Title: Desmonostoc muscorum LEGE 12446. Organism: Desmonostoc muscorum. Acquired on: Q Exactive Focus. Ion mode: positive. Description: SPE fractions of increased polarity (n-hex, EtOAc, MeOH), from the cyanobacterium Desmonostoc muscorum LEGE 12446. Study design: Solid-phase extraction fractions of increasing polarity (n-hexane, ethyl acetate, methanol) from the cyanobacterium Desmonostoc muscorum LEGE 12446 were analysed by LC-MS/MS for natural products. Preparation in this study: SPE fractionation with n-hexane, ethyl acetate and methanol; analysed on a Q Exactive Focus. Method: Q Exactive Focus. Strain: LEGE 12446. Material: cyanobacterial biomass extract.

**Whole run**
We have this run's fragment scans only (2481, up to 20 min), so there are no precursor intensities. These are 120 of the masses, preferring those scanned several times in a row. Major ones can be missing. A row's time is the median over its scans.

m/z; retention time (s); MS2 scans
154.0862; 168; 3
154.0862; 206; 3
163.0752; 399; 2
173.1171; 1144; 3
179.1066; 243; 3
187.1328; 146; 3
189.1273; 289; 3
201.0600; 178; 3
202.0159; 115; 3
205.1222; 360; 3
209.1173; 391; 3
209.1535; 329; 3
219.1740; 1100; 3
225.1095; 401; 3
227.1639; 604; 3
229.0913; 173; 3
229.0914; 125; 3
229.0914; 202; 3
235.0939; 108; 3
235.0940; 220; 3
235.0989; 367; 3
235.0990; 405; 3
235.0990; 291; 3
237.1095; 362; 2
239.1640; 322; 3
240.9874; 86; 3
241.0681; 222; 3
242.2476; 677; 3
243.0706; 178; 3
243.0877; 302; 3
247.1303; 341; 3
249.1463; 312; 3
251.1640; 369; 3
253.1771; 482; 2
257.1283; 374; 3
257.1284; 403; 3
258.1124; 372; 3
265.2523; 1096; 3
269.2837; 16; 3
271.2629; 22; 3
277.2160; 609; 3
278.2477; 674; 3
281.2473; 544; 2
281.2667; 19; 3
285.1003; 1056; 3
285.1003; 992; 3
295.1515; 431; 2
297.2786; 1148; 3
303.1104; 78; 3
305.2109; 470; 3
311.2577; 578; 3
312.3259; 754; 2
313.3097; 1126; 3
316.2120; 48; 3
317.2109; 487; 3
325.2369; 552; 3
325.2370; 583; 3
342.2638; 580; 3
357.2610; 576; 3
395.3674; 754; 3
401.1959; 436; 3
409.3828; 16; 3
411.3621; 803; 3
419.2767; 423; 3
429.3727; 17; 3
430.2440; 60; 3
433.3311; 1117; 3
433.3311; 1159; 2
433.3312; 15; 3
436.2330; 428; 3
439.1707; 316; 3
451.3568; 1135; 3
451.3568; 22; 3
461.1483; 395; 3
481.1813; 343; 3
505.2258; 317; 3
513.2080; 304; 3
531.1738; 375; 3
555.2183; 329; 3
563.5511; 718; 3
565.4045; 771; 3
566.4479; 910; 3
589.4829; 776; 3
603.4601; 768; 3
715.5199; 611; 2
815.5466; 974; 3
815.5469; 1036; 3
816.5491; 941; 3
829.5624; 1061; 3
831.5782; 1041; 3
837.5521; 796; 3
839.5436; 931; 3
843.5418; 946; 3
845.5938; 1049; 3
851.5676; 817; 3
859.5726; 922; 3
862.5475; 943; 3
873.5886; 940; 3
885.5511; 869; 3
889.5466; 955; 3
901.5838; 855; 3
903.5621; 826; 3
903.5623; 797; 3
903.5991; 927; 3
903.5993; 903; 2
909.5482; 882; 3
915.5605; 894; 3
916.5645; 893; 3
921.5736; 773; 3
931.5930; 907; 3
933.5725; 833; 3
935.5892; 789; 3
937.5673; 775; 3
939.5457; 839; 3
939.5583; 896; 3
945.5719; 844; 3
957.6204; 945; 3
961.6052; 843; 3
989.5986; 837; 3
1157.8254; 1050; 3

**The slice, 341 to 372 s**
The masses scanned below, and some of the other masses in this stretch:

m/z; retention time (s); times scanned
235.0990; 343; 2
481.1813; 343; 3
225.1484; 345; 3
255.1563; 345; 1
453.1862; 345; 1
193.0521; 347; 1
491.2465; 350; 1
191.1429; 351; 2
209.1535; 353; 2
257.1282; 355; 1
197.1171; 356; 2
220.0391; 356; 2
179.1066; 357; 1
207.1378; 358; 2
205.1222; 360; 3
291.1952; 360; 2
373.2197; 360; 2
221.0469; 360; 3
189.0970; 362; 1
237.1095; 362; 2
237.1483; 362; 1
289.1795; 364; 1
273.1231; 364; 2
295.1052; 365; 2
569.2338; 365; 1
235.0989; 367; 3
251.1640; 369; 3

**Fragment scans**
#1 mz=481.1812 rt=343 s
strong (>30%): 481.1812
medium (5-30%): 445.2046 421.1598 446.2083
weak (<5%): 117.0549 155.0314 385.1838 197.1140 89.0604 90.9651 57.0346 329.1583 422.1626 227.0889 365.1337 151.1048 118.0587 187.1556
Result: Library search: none. Formula: undetermined. Small ions: 117.0549 C5H9O3+, 89.0604 C4H9O2+.

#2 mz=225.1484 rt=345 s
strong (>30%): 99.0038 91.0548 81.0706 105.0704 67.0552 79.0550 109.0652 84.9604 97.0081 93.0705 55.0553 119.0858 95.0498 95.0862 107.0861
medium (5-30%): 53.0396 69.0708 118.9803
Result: Ion C13H21O3+, likely [M+H]+ of C13H20O3; structure open. Estimated probability 0.91.
Annotated peaks:
- 119.0858: C9H11+
- 109.0652: C7H9O+
- 107.0861: C8H11+
- 105.0704: C8H9+
- 95.0862: C7H11+
- 95.0498: C6H7O+
- 93.0705: C7H9+
- 91.0548: C7H7+
- 81.0706: C6H9+
- 79.0550: C6H7+
- 69.0708: C5H9+
- 67.0552: C5H7+
- 55.0553: C4H7+
- 53.0396: C4H5+

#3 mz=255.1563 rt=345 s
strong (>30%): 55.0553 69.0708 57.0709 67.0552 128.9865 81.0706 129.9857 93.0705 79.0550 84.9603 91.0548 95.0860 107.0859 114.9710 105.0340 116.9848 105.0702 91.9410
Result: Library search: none. Formula: undetermined. Small ions: 69.0708 C5H9+.

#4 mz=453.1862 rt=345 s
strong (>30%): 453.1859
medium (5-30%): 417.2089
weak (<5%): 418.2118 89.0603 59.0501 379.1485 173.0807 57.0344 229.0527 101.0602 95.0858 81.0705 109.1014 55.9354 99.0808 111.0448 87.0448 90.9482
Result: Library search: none. Formula: undetermined. Small ions: 111.0448 C6H7O2+, 109.1014 C8H13+, 101.0602 C5H9O2+, 99.0808 C6H11O+, 95.0858 C7H11+, 89.0603 C4H9O2+, 87.0448 C4H7O2+, 81.0705 C6H9+. Often a marker: 89.0603 (polyethylene glycol unit); isomers are possible.

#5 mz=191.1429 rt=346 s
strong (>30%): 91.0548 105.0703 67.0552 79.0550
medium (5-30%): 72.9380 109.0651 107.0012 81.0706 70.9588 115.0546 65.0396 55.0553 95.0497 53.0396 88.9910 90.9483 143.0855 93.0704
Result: Ion C13H19O+, likely [M+H]+ of C13H18O; structure open. Estimated probability 0.77.
Annotated peaks:
- 143.0855: C11H11+
- 109.0651: C7H9O+ (loss of C6H10)
- 105.0703: C8H9+ (loss of C5H10O)
- 95.0497: C6H7O+ (loss of C7H12)
- 93.0704: C7H9+ (loss of C6H10O)
- 91.0548: C7H7+
- 81.0706: C6H9+
- 79.0550: C6H7+
- 67.0552: C5H7+
- 65.0396: C5H5+
- 55.0553: C4H7+
- 53.0396: C4H5+

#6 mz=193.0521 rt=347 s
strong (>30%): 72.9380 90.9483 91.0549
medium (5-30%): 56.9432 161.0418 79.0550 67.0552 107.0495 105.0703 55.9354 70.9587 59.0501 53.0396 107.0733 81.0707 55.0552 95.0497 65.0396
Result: Reads as iron adduct ion (FeC6H17O3+). Estimated probability 0.95.

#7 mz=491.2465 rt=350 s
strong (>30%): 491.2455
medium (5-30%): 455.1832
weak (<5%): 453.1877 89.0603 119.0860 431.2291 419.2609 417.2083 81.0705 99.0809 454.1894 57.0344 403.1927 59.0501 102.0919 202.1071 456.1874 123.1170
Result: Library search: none. Formula: undetermined. Mass differences fit C2H4O2 to 431.2291. Small ions: 119.0860 C9H11+, 102.0919 C5H12NO+, 99.0809 C6H11O+, 89.0603 C4H9O2+, 81.0705 C6H9+. Often a marker: 89.0603 (polyethylene glycol unit); isomers are possible.

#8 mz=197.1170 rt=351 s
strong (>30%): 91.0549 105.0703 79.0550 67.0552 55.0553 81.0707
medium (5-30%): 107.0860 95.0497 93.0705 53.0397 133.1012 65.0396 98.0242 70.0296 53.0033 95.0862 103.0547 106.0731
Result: Ion C11H17O3+, likely [M+H]+ of C11H16O3; structure open. Estimated probability 0.96.
Candidates for C11H16O3 [M+H]+, with the chance of each:
- Loliolide, CC1(C)CC(O)CC2(C)OC(=O)C=C12 (0.15)
- other (0.85)
Annotated peaks:
- 133.1012: C10H13+ (loss of CH2O2 + H2O)
- 107.0860: C8H11+ (loss of C3H6O3)
- 105.0703: C8H9+ (loss of C3H8O3)
- 103.0547: C8H7+
- 95.0862: C7H11+
- 95.0497: C6H7O+
- 93.0705: C7H9+
- 91.0549: C7H7+
- 81.0707: C6H9+
- 79.0550: C6H7+
- 67.0552: C5H7+
- 65.0396: C5H5+
- 55.0553: C4H7+
- 53.0397: C4H5+
- 53.0033: C3HO+

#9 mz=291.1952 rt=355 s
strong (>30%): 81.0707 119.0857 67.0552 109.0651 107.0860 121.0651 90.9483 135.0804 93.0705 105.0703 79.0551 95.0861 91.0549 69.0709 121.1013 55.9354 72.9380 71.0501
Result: Ion C18H27O3+, likely [M+H]+ of C18H26O3; structure open. Estimated probability 0.91.
Candidates for C18H26O3 [M+H]+, with the chance of each:
- 15,16-bisnor-13-oxo-8(17),11Elabdadien-19-oic acid, C=C1CCC2C(C)(C(=O)O)CCCC2(C)C1C=CC(C)=O (0.07)
- oxabolone, CC12CCC3C4CCC(=O)C(O)=C4CCC3C1CCC2O (0.03)
- other (0.90)
Annotated peaks:
- 135.0804: C9H11O+
- 121.1013: C9H13+
- 121.0651: C8H9O+
- 119.0857: C9H11+
- 109.0651: C7H9O+
- 107.0860: C8H11+
- 105.0703: C8H9+
- 95.0861: C7H11+
- 93.0705: C7H9+
- 91.0549: C7H7+
- 81.0707: C6H9+
- 79.0551: C6H7+
- 71.0501: C4H7O+
- 69.0709: C5H9+
- 67.0552: C5H7+

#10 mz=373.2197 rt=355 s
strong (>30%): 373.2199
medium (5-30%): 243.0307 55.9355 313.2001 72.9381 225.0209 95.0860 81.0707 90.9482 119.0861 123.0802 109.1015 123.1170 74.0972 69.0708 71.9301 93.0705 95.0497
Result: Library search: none. Formula: undetermined. Mass differences fit C2H4O2 to 313.2001. Small ions: 119.0861 C9H11+, 109.1015 C8H13+, 95.0860 C7H11+, 95.0497 C6H7O+, 93.0705 C7H9+, 81.0707 C6H9+, 74.0972 C4H12N+, 69.0708 C5H9+.

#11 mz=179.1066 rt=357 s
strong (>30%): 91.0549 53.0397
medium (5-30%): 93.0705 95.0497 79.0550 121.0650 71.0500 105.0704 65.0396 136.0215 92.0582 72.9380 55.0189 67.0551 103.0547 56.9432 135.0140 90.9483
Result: Ion C11H15O2+, likely [M+H]+ of C11H14O2; structure open. Estimated probability 0.78.
Annotated peaks:
- 121.0650: C8H9O+ (loss of C3H6O)
- 105.0704: C8H9+ (loss of C3H6O2)
- 103.0547: C8H7+ (loss of C3H8O2)
- 95.0497: C6H7O+ (loss of C5H8O)
- 93.0705: C7H9+ (loss of C4H6O2)
- 91.0549: C7H7+ (loss of C4H8O2)
- 79.0550: C6H7+
- 71.0500: C4H7O+
- 67.0551: C5H7+
- 65.0396: C5H5+
- 55.0189: C3H3O+
- 53.0397: C4H5+

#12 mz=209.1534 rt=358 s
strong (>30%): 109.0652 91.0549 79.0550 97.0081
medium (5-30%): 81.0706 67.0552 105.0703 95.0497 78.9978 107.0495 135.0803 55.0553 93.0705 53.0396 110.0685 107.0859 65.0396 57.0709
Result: Ion C13H21O2+, likely [M+H]+ of C13H20O2; structure open. Estimated probability 0.90.
Annotated peaks:
- 135.0803: C9H11O+ (loss of C4H10O)
- 109.0652: C7H9O+
- 107.0859: C8H11+
- 107.0495: C7H7O+
- 105.0703: C8H9+
- 95.0497: C6H7O+
- 93.0705: C7H9+
- 91.0549: C7H7+
- 81.0706: C6H9+
- 79.0550: C6H7+
- 67.0552: C5H7+
- 65.0396: C5H5+
- 57.0709: C4H9+
- 55.0553: C4H7+
- 53.0396: C4H5+

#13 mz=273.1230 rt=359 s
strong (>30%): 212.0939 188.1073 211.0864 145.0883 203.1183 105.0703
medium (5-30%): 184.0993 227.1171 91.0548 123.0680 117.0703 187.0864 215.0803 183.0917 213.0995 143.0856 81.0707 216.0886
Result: Tentative composition C15H17N2O3+.

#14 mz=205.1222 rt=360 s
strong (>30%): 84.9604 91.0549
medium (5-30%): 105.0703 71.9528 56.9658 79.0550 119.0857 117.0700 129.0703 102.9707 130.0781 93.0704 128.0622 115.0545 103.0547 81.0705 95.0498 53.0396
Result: Tentative composition C13H17O2+. This spectrum alone may not be enough to confirm it. Some main peaks are unassigned, so the spectrum may be mixed.

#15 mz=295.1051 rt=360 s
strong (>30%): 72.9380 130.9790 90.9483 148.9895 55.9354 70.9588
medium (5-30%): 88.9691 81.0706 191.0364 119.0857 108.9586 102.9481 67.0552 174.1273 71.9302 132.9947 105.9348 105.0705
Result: Tentative composition C15H16N2NaO3+. Another ion of the same compound would help confirm this. Some main peaks are unassigned, so the spectrum may be mixed.

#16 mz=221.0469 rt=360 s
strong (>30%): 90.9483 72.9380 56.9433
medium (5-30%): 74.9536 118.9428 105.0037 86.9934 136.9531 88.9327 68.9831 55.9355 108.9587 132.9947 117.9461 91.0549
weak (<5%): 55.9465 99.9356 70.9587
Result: Likely inorganic or metal-containing ion. Estimated probability 0.80.

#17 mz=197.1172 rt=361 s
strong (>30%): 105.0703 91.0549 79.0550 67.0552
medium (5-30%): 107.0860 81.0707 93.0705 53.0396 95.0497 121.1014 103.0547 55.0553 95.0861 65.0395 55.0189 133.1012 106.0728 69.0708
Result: Ion C11H17O3+, likely [M+H]+ of C11H16O3; structure open. Estimated probability 0.96.
Candidates for C11H16O3 [M+H]+, with the chance of each:
- Loliolide, CC1(C)CC(O)CC2(C)OC(=O)C=C12 (0.15)
- other (0.85)
Annotated peaks:
- 133.1012: C10H13+ (loss of CH2O2 + H2O)
- 121.1014: C9H13+ (loss of C2H4O3)
- 107.0860: C8H11+ (loss of C3H6O3)
- 105.0703: C8H9+ (loss of C3H8O3)
- 103.0547: C8H7+
- 95.0861: C7H11+
- 95.0497: C6H7O+
- 93.0705: C7H9+
- 91.0549: C7H7+
- 81.0707: C6H9+
- 79.0550: C6H7+
- 69.0708: C5H9+
- 67.0552: C5H7+
- 65.0395: C5H5+
- 55.0553: C4H7+
- 55.0189: C3H3O+
- 53.0396: C4H5+

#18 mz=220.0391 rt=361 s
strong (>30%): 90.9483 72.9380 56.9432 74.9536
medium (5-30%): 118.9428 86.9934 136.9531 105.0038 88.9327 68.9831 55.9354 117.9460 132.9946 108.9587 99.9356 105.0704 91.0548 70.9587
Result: Likely inorganic or metal-containing ion. Estimated probability 0.80.

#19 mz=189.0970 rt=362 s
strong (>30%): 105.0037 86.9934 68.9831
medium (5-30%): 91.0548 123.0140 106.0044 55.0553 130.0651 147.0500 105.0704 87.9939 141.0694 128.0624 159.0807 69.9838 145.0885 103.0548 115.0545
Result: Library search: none. Formula: undetermined. Mass differences fit C3H6 to 147.0500.

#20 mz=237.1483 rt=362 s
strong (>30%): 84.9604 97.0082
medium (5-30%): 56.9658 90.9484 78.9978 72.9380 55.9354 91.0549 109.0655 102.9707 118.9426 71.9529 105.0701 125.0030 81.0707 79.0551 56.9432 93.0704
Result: Tentative composition C14H21O3+. Some main peaks are unassigned, so the spectrum may be mixed.

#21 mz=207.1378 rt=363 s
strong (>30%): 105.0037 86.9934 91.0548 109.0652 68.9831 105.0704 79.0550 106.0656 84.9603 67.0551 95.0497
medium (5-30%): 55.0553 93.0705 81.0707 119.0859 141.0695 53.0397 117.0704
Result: Tentative composition C13H19O2+. Estimated probability 0.78.
Annotated peaks:
- 119.0859: C9H11+ (loss of C4H8O2)
- 117.0704: C9H9+ (loss of C4H10O2)
- 109.0652: C7H9O+ (loss of C6H10O)
- 105.0704: C8H9+
- 95.0497: C6H7O+
- 93.0705: C7H9+
- 91.0548: C7H7+
- 81.0707: C6H9+
- 79.0550: C6H7+
- 67.0551: C5H7+
- 55.0553: C4H7+
- 53.0397: C4H5+

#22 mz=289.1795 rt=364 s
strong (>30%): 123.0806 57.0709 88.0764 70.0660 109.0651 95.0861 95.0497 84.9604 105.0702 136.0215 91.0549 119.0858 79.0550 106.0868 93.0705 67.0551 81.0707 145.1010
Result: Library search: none. Formula: undetermined. Small ions: 119.0858 C9H11+, 109.0651 C7H9O+, 105.0702 C8H9+, 95.0861 C7H11+, 95.0497 C6H7O+, 93.0705 C7H9+, 91.0549 C7H7+, 88.0764 C4H10NO+, 81.0707 C6H9+, 79.0550 C6H7+, 70.0660 C4H8N+, 67.0551 C5H7+. Often a marker: 91.0549 (benzyl or tropylium), 70.0660 (proline immonium); isomers are possible.

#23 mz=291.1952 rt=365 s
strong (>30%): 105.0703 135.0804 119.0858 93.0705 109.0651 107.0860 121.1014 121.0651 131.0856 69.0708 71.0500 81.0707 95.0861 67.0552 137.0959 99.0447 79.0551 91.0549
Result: The ion is C18H27O3+. Estimated probability 1.00.
Annotated peaks:
- 137.0959: C9H13O+
- 135.0804: C9H11O+
- 131.0856: C10H11+
- 121.1014: C9H13+
- 121.0651: C8H9O+
- 119.0858: C9H11+
- 109.0651: C7H9O+
- 107.0860: C8H11+
- 105.0703: C8H9+
- 99.0447: C5H7O2+
- 95.0861: C7H11+
- 93.0705: C7H9+
- 91.0549: C7H7+
- 81.0707: C6H9+
- 79.0551: C6H7+
- 71.0500: C4H7O+
- 69.0708: C5H9+
- 67.0552: C5H7+

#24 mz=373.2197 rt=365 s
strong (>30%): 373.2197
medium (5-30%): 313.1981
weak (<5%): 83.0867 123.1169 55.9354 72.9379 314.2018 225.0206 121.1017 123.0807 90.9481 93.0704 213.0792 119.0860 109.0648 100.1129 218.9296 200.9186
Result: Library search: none. Formula: undetermined. Small ions: 123.0807 C8H11O+, 121.1017 C9H13+, 119.0860 C9H11+, 100.1129 C6H14N+, 93.0704 C7H9+.

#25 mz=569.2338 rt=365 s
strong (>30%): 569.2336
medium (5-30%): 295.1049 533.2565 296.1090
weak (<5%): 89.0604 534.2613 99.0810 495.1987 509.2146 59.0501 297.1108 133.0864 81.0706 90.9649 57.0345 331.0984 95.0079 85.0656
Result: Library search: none. Formula: undetermined. Small ions: 133.0864 C6H13O3+, 99.0810 C6H11O+, 89.0604 C4H9O2+, 81.0706 C6H9+.

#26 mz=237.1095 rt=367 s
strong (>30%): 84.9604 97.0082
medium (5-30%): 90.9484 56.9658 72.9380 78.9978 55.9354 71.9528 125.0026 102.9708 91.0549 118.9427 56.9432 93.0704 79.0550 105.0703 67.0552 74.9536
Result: Tentative composition C11H18NaO4+. Another ion of the same compound would help confirm this. Some main peaks are unassigned, so the spectrum may be mixed.

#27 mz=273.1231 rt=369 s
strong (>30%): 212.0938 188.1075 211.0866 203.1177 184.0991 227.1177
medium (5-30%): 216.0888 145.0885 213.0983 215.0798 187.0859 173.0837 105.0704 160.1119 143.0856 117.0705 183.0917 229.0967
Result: Tentative composition C15H17N2O3+.

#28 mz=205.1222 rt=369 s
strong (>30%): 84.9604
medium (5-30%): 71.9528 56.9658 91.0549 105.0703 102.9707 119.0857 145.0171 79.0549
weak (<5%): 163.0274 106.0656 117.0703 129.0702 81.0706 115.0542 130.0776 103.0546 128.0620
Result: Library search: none. Formula: undetermined. Small ions: 105.0703 C8H9+, 91.0549 C7H7+, 79.0549 C6H7+.

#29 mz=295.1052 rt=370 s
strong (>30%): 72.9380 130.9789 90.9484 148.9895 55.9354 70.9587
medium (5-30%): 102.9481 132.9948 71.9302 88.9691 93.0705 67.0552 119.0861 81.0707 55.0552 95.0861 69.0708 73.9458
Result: Tentative composition C15H16N2NaO3+. Another ion of the same compound would help confirm this. Some main peaks are unassigned, so the spectrum may be mixed.

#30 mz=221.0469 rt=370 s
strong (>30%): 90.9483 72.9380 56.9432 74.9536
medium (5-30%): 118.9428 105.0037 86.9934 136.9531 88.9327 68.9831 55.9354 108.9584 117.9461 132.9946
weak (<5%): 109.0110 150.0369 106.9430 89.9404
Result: Likely inorganic or metal-containing ion. Estimated probability 0.80.

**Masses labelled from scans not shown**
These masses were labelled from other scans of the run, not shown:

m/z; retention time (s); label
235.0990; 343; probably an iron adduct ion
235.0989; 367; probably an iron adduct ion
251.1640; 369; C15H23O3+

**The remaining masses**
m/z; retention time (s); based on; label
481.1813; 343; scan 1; unknown
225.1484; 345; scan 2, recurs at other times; probably C13H20O3 [M+H]+ (perhaps background, or a peak's tail)
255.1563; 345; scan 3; unknown
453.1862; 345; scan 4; unknown
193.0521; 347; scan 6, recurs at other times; probably an iron adduct ion (perhaps background, or a peak's tail)
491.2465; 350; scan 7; unknown
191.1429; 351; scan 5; probably C13H18O [M+H]+
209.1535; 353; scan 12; probably C13H20O2 [M+H]+
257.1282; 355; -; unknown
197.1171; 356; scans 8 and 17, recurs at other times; probably C11H16O3 [M+H]+ (perhaps background, or a peak's tail)
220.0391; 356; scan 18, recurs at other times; probably an inorganic or metal-containing ion (perhaps background, or a peak's tail)
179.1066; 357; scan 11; probably C11H14O2 [M+H]+
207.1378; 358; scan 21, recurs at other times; tentatively C13H19O2+ (perhaps background, or a peak's tail)
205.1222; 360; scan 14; tentatively C13H17O2+ (the spectrum may be mixed)
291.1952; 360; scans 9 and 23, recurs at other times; probably C18H26O3 [M+H]+ (perhaps background, or a peak's tail)
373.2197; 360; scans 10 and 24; unknown
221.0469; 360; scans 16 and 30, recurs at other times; probably an inorganic or metal-containing ion (perhaps background, or a peak's tail)
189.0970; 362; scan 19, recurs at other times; unknown (perhaps background, or a peak's tail)
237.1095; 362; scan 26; tentatively C11H18NaO4+ (the spectrum may be mixed)
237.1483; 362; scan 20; tentatively C14H21O3+ (the spectrum may be mixed)
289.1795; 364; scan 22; unknown
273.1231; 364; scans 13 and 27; tentatively C15H17N2O3+
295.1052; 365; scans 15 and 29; tentatively C15H16N2NaO3+ (the spectrum may be mixed)
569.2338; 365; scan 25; unknown